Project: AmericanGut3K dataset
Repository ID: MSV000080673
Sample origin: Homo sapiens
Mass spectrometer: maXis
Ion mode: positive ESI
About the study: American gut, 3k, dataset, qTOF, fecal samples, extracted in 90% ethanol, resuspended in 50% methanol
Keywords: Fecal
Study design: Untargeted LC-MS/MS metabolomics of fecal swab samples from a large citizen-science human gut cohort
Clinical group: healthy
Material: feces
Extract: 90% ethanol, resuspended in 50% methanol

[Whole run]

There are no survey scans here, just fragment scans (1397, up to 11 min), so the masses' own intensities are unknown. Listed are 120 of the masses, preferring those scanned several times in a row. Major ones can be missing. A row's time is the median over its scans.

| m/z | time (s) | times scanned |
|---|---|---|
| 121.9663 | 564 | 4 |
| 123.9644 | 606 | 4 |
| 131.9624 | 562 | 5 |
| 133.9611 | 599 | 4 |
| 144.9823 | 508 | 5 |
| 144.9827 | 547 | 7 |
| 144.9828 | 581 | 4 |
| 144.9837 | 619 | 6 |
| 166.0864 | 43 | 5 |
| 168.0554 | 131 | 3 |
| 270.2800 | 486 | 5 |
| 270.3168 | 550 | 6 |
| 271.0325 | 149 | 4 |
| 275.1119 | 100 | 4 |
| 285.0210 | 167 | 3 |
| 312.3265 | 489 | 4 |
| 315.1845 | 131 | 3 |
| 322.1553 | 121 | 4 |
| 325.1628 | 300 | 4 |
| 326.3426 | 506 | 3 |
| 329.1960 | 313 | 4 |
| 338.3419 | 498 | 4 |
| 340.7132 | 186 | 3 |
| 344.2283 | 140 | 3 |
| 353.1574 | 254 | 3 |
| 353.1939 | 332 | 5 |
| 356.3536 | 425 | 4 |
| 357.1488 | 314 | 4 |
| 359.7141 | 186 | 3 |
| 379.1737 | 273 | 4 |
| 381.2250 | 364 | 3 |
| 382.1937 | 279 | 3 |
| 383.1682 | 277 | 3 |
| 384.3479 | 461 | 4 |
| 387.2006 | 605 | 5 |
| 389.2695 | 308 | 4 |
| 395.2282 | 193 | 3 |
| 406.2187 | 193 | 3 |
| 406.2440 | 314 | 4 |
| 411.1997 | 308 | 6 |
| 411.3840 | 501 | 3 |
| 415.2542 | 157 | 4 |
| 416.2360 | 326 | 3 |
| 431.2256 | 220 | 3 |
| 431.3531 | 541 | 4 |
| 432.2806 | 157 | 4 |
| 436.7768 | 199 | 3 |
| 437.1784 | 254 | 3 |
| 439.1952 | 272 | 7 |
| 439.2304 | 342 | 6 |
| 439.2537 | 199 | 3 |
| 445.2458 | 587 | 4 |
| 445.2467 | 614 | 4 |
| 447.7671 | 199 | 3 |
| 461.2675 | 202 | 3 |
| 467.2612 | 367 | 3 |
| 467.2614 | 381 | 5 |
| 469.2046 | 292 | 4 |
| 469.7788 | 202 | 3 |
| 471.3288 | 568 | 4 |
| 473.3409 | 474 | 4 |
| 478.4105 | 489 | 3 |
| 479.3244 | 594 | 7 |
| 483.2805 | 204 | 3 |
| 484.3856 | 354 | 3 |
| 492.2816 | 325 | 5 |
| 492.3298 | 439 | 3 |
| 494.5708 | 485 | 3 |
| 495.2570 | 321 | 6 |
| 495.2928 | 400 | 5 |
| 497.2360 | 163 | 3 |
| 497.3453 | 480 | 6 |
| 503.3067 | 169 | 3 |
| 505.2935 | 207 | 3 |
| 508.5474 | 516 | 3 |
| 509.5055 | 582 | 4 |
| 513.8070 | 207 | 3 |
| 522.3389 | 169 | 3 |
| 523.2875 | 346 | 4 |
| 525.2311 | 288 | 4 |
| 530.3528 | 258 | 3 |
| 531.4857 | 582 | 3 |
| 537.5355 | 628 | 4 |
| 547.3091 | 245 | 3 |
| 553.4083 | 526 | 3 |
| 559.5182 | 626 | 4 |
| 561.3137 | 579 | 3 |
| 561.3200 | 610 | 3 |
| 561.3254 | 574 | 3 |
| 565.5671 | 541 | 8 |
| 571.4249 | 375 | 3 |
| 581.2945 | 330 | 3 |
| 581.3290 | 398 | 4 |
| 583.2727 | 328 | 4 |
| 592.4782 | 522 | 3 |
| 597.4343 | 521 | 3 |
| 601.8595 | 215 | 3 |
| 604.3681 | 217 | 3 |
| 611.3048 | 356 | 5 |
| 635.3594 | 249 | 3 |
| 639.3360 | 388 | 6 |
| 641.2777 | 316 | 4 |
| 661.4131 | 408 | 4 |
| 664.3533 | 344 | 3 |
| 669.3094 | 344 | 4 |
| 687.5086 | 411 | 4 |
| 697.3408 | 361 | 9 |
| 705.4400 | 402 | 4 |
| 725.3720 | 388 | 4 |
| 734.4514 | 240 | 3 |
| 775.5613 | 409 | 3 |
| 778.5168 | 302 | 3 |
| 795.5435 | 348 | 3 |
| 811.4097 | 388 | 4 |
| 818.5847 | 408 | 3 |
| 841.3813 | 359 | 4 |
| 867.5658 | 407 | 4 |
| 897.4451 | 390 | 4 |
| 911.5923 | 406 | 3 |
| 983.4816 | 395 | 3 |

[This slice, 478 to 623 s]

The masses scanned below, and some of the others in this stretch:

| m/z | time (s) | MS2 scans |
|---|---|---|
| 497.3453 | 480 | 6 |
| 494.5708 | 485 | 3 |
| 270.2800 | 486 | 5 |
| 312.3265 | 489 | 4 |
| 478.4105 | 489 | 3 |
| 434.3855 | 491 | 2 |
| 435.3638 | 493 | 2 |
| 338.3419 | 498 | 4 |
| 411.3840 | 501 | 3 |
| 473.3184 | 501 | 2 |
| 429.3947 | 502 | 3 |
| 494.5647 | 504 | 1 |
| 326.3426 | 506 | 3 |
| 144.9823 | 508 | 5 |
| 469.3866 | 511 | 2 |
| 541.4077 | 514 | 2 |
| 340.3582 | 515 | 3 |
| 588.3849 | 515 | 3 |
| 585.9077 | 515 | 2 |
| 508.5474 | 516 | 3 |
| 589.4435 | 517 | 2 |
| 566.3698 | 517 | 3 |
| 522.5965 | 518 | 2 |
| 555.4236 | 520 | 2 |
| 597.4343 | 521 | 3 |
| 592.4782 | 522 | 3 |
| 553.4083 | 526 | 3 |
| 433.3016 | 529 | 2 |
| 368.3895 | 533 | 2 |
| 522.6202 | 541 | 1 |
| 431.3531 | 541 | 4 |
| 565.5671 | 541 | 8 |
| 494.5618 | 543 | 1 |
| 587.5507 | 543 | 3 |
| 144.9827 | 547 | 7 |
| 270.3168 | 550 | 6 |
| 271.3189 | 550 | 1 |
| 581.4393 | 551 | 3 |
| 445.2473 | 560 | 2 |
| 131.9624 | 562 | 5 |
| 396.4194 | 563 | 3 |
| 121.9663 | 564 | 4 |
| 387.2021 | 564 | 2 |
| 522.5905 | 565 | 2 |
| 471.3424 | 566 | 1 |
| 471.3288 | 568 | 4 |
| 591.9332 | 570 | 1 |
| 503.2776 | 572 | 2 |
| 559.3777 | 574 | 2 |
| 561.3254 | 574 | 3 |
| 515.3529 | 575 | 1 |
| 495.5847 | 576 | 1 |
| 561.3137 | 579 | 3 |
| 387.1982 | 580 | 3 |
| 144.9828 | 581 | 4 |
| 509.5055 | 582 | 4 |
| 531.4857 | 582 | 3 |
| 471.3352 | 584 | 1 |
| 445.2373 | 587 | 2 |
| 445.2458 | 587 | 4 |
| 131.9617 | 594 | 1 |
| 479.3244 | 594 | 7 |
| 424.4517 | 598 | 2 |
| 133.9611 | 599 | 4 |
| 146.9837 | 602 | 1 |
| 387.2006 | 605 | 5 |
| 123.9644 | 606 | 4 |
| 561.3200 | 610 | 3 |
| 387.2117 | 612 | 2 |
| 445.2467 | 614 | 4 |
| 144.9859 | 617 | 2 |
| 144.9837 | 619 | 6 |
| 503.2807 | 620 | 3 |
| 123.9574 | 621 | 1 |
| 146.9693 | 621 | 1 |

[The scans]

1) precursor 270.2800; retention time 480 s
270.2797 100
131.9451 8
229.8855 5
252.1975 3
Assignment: The ion is C17H36NO+. A better scan would help confirm this.

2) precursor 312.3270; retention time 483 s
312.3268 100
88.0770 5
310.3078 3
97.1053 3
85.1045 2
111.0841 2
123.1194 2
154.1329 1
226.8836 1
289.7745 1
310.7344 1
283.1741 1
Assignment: Tentative composition C20H42NO+.

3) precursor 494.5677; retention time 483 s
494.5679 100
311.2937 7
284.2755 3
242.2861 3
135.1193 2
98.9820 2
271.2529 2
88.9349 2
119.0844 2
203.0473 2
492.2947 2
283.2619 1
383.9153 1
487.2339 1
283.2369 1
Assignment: Tentative composition C34H72N+. A better scan would help confirm this.

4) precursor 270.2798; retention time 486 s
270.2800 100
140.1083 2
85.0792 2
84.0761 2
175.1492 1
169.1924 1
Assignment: Tentative composition C17H36NO+. A better scan would help confirm this.

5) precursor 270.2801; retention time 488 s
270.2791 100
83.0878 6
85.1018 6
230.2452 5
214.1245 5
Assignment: Tentative composition C17H36NO+.

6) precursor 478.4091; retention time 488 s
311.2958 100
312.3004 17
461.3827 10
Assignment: The ion is C26H56NO6+. Some main peaks are unassigned, so the spectrum may be mixed.

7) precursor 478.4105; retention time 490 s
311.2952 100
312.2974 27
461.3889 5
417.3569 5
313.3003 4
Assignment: The ion is C26H56NO6+. Some main peaks are unassigned, so the spectrum may be mixed.

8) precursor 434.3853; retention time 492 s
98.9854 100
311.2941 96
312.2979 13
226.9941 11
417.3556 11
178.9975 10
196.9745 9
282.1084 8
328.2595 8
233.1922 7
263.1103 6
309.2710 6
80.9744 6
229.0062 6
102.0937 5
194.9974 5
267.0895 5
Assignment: Likely formula C24H48O5 ([M+NH4]+, ion C24H52NO5+). Some main peaks are unassigned, so the spectrum may be mixed.

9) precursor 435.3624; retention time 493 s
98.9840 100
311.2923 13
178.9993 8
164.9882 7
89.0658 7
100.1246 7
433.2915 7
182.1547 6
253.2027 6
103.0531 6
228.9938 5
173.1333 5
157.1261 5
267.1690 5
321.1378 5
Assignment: [M+H]+ of C24H51O4P; a weak lead is Tris(2-ethylhexyl)phosphate, CCCCC(CC)COP(=O)(OCC(CC)CCCC)OCC(CC)CCCC or something close to it. A better scan would help confirm this. (p = 0.56).
Possible structures for C24H51O4P [M+H]+ (probability): Tris(2-ethylhexyl)phosphate, CCCCC(CC)COP(=O)(OCC(CC)CCCC)OCC(CC)CCCC 35%; trioctyl phosphate, CCCCCCCCOP(=O)(OCCCCCCCC)OCCCCCCCC 3%; didodecyl hydrogen phosphate, CCCCCCCCCCCCOP(=O)(O)OCCCCCCCCCCCC 3%; something else 59%
Assigned peaks: 103.0531: C8H7+; 98.9840: H4O4P+

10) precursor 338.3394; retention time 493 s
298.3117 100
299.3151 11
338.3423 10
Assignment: Likely formula C22H43NO ([M+H]+, ion C22H44NO+). A better scan would help confirm this. (p = 0.89).
Assigned peaks: 338.3423: C22H44NO+ precursor; 298.3117: C19H40NO+ loss of C3H4

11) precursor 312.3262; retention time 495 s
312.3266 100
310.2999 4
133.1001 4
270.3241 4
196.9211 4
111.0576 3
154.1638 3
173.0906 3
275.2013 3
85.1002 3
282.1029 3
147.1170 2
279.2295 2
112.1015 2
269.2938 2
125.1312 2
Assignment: Tentative composition C20H42NO+. A better scan would help confirm this.

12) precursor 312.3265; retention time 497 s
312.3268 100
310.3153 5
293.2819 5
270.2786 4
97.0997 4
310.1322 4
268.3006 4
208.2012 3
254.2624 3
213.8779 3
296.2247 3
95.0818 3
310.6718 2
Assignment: Tentative composition C20H42NO+.

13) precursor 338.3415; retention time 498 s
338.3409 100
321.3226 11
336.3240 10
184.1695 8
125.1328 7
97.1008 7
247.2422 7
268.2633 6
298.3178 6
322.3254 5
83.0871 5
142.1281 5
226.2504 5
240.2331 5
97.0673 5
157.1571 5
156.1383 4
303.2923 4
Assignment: Tentative composition C22H44NO+.

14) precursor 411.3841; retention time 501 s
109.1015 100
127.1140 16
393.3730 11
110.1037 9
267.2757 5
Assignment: Likely formula C26H50O3 ([M+H]+, ion C26H51O3+). A better scan would help confirm this. (p = 0.74).
Possible structures for C26H50O3 [M+H]+ (probability): 4-(oxolan-2-yl)butan-2-yl octadecanoate, CCCCCCCCCCCCCCCCCC(=O)OC(C)CCC1CCCO1 13%; something else 87%
Assigned peaks: 393.3730: C26H49O2+ loss of H2O; 109.1015: C8H13+

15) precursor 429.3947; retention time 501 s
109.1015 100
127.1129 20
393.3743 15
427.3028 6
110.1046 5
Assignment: The ion is C26H53O4+. A better scan would help confirm this. (p = 0.91).
Assigned peaks: 393.3743: C26H49O2+ loss of 2 H2O; 109.1015: C8H13+

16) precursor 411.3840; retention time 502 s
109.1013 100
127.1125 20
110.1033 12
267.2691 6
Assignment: Likely formula C26H50O3 ([M+H]+, ion C26H51O3+). A better scan would help confirm this. (p = 0.72).
Assigned peaks: 267.2691: C18H35O+; 127.1125: C8H15O+; 109.1013: C8H13+

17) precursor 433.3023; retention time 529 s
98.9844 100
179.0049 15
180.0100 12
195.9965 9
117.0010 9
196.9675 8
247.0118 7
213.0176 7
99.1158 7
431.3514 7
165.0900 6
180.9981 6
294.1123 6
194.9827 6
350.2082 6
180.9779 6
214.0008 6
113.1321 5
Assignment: Fragments with one fitting formula: 113.1321 C8H17+, 99.1158 C7H15+.

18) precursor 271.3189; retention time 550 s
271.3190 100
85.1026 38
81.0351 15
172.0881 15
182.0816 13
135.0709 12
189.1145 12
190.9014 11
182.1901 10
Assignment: Tentative composition C18H40N+. What was isolated is the M+1 isotope of that ion.

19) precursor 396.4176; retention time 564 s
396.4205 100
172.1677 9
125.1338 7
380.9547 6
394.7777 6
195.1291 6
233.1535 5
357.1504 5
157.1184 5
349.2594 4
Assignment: Tentative composition C26H54NO+. A better scan would help confirm this.

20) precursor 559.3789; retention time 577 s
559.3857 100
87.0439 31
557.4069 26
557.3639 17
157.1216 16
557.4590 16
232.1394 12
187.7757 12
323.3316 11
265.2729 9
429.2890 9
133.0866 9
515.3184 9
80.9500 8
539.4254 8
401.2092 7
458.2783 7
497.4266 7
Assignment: Fragments with one fitting formula: 133.0866 C6H13O3+, 87.0439 C4H7O2+. Possible markers: 133.0866 (polyethylene glycol unit).

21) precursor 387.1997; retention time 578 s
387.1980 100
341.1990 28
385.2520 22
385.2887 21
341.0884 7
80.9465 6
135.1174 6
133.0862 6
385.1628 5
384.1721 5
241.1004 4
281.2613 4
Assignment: Fragments with one fitting formula: 135.1174 C10H15+, 133.0862 C6H13O3+. Possible markers: 133.0862 (polyethylene glycol unit).

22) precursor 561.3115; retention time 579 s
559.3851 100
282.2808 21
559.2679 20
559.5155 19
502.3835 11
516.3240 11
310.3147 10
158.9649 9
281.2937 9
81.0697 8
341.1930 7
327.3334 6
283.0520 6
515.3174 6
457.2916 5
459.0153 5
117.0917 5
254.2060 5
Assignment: Fragments with one fitting formula: 117.0917 C6H13O2+, 81.0697 C6H9+.

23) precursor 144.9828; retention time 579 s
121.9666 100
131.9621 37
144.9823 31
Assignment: Tentative composition C5H2N2NaS+. A better scan would help confirm this. Some main peaks are unassigned, so the spectrum may be mixed.

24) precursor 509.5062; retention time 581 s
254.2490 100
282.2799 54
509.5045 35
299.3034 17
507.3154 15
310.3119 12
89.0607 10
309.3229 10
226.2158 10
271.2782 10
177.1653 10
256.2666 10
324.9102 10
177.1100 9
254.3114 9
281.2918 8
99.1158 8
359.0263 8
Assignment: Tentative composition C32H65N2O2+. A better scan would help confirm this.

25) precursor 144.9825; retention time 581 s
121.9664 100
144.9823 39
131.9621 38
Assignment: Likely inorganic or metal-containing ion. (p = 0.80)

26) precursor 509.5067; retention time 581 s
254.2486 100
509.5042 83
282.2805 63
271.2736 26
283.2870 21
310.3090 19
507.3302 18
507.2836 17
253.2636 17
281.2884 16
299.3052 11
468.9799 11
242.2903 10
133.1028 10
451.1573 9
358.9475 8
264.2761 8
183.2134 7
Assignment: Tentative composition C32H65N2O2+. A better scan would help confirm this. (p = 0.74).
Assigned peaks: 509.5042: C32H65N2O2+ precursor; 310.3090: C20H40NO+; 299.3052: C18H39N2O+; 271.2736: C16H35N2O+; 254.2486: C16H32NO+; 253.2636: C16H33N2+

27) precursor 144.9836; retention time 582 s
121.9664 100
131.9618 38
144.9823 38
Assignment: Likely inorganic or metal-containing ion. (p = 0.80)

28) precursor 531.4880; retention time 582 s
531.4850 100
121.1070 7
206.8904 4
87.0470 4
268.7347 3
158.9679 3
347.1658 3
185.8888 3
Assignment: Tentative composition C32H64N2NaO2+. Another ion of the same compound would help confirm this.

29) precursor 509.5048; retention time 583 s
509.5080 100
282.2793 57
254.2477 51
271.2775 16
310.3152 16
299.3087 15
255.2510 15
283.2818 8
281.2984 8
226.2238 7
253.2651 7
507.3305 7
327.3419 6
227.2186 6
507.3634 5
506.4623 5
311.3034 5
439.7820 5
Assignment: Candidate ion formulas, none certain: C32H65N2O2+, score 0.13.

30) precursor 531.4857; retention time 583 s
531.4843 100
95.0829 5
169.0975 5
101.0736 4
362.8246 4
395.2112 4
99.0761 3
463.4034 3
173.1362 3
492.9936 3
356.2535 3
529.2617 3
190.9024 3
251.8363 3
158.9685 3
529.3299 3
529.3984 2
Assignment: The ion is C32H64N2NaO2+. Another ion of the same compound would help confirm this.

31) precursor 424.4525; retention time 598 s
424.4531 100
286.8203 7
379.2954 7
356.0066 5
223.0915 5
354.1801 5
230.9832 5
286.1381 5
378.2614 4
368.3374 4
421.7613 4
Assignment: Tentative composition C28H58NO+. A better scan would help confirm this.

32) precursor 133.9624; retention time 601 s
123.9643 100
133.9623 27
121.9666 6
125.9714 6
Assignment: Likely inorganic or metal-containing ion. A better scan would help confirm this. (p = 0.59)

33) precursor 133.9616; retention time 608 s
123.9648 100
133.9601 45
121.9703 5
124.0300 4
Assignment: Likely inorganic or metal-containing ion. (p = 0.80)

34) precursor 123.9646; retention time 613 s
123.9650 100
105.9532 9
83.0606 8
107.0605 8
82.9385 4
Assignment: Likely inorganic or metal-containing ion. A better scan would help confirm this. (p = 0.61)

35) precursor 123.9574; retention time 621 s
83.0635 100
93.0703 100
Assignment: Likely inorganic or metal-containing ion. A better scan would help confirm this. (p = 0.67)

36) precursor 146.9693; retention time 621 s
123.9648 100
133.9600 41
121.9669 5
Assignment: Likely inorganic or metal-containing ion. (p = 0.80)

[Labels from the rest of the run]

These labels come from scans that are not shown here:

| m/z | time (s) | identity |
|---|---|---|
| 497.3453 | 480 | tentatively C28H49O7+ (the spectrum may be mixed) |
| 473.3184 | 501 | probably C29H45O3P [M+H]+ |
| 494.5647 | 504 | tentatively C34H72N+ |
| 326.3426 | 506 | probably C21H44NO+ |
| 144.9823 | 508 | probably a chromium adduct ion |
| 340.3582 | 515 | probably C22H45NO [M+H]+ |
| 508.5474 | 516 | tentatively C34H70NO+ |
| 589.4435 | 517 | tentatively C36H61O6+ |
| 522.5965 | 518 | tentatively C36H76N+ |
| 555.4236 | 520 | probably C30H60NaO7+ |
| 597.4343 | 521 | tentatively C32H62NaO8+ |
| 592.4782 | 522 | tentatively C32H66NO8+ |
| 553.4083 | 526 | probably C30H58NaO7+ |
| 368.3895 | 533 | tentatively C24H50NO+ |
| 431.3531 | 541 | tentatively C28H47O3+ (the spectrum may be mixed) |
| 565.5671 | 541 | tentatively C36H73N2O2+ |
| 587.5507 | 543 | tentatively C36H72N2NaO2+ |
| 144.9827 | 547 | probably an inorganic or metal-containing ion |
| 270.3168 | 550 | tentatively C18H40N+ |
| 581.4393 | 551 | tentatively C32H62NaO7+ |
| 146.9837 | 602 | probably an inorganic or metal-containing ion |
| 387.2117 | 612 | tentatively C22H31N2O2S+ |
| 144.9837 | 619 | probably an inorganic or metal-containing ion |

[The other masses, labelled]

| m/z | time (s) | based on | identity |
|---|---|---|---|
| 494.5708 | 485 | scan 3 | tentatively C34H72N+ |
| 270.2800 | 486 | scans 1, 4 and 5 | probably C17H36NO+ |
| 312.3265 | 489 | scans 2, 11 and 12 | tentatively C20H42NO+ |
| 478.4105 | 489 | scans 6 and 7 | probably C26H56NO6+ (the spectrum may be mixed) |
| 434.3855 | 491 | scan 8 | probably C24H48O5 [M+NH4]+ (the spectrum may be mixed) |
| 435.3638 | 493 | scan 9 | tentatively Tris(2-ethylhexyl)phosphate or an isomer, C24H51O4P [M+H]+, usually a lab contaminant |
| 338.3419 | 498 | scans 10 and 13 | probably C22H43NO [M+H]+ |
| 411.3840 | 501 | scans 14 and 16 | probably C26H50O3 [M+H]+ |
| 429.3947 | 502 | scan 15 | probably C26H53O4+ |
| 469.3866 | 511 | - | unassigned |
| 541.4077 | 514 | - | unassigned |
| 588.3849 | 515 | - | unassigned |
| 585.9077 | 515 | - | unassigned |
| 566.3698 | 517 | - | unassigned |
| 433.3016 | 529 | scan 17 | unassigned |
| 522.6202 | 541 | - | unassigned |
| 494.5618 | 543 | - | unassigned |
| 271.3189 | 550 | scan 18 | perhaps an isotope peak of C18H40N+ |
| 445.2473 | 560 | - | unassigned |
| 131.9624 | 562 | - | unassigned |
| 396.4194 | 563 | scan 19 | tentatively C26H54NO+ |
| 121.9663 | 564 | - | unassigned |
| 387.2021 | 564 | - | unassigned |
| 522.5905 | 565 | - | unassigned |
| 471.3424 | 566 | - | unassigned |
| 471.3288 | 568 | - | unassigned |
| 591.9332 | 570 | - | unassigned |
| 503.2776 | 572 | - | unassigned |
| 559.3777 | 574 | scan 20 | unassigned |
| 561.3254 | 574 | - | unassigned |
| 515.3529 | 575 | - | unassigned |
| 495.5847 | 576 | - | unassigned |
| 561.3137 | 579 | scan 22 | unassigned |
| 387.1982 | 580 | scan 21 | unassigned |
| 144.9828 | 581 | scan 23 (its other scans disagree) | tentatively C5H2N2NaS+ (the spectrum may be mixed) |
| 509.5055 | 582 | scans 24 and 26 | tentatively C32H65N2O2+ |
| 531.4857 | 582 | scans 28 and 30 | tentatively C32H64N2NaO2+ |
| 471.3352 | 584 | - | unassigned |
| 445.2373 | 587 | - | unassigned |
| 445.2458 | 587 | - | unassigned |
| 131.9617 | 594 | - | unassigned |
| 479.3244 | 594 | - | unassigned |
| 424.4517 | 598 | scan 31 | tentatively C28H58NO+ |
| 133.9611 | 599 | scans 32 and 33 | probably an inorganic or metal-containing ion |
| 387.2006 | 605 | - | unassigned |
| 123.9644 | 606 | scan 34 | probably an inorganic or metal-containing ion |
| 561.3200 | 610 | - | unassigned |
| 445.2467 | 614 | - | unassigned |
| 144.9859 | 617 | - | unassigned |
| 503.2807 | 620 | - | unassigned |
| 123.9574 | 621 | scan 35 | probably an inorganic or metal-containing ion |
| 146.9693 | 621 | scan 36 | probably an inorganic or metal-containing ion |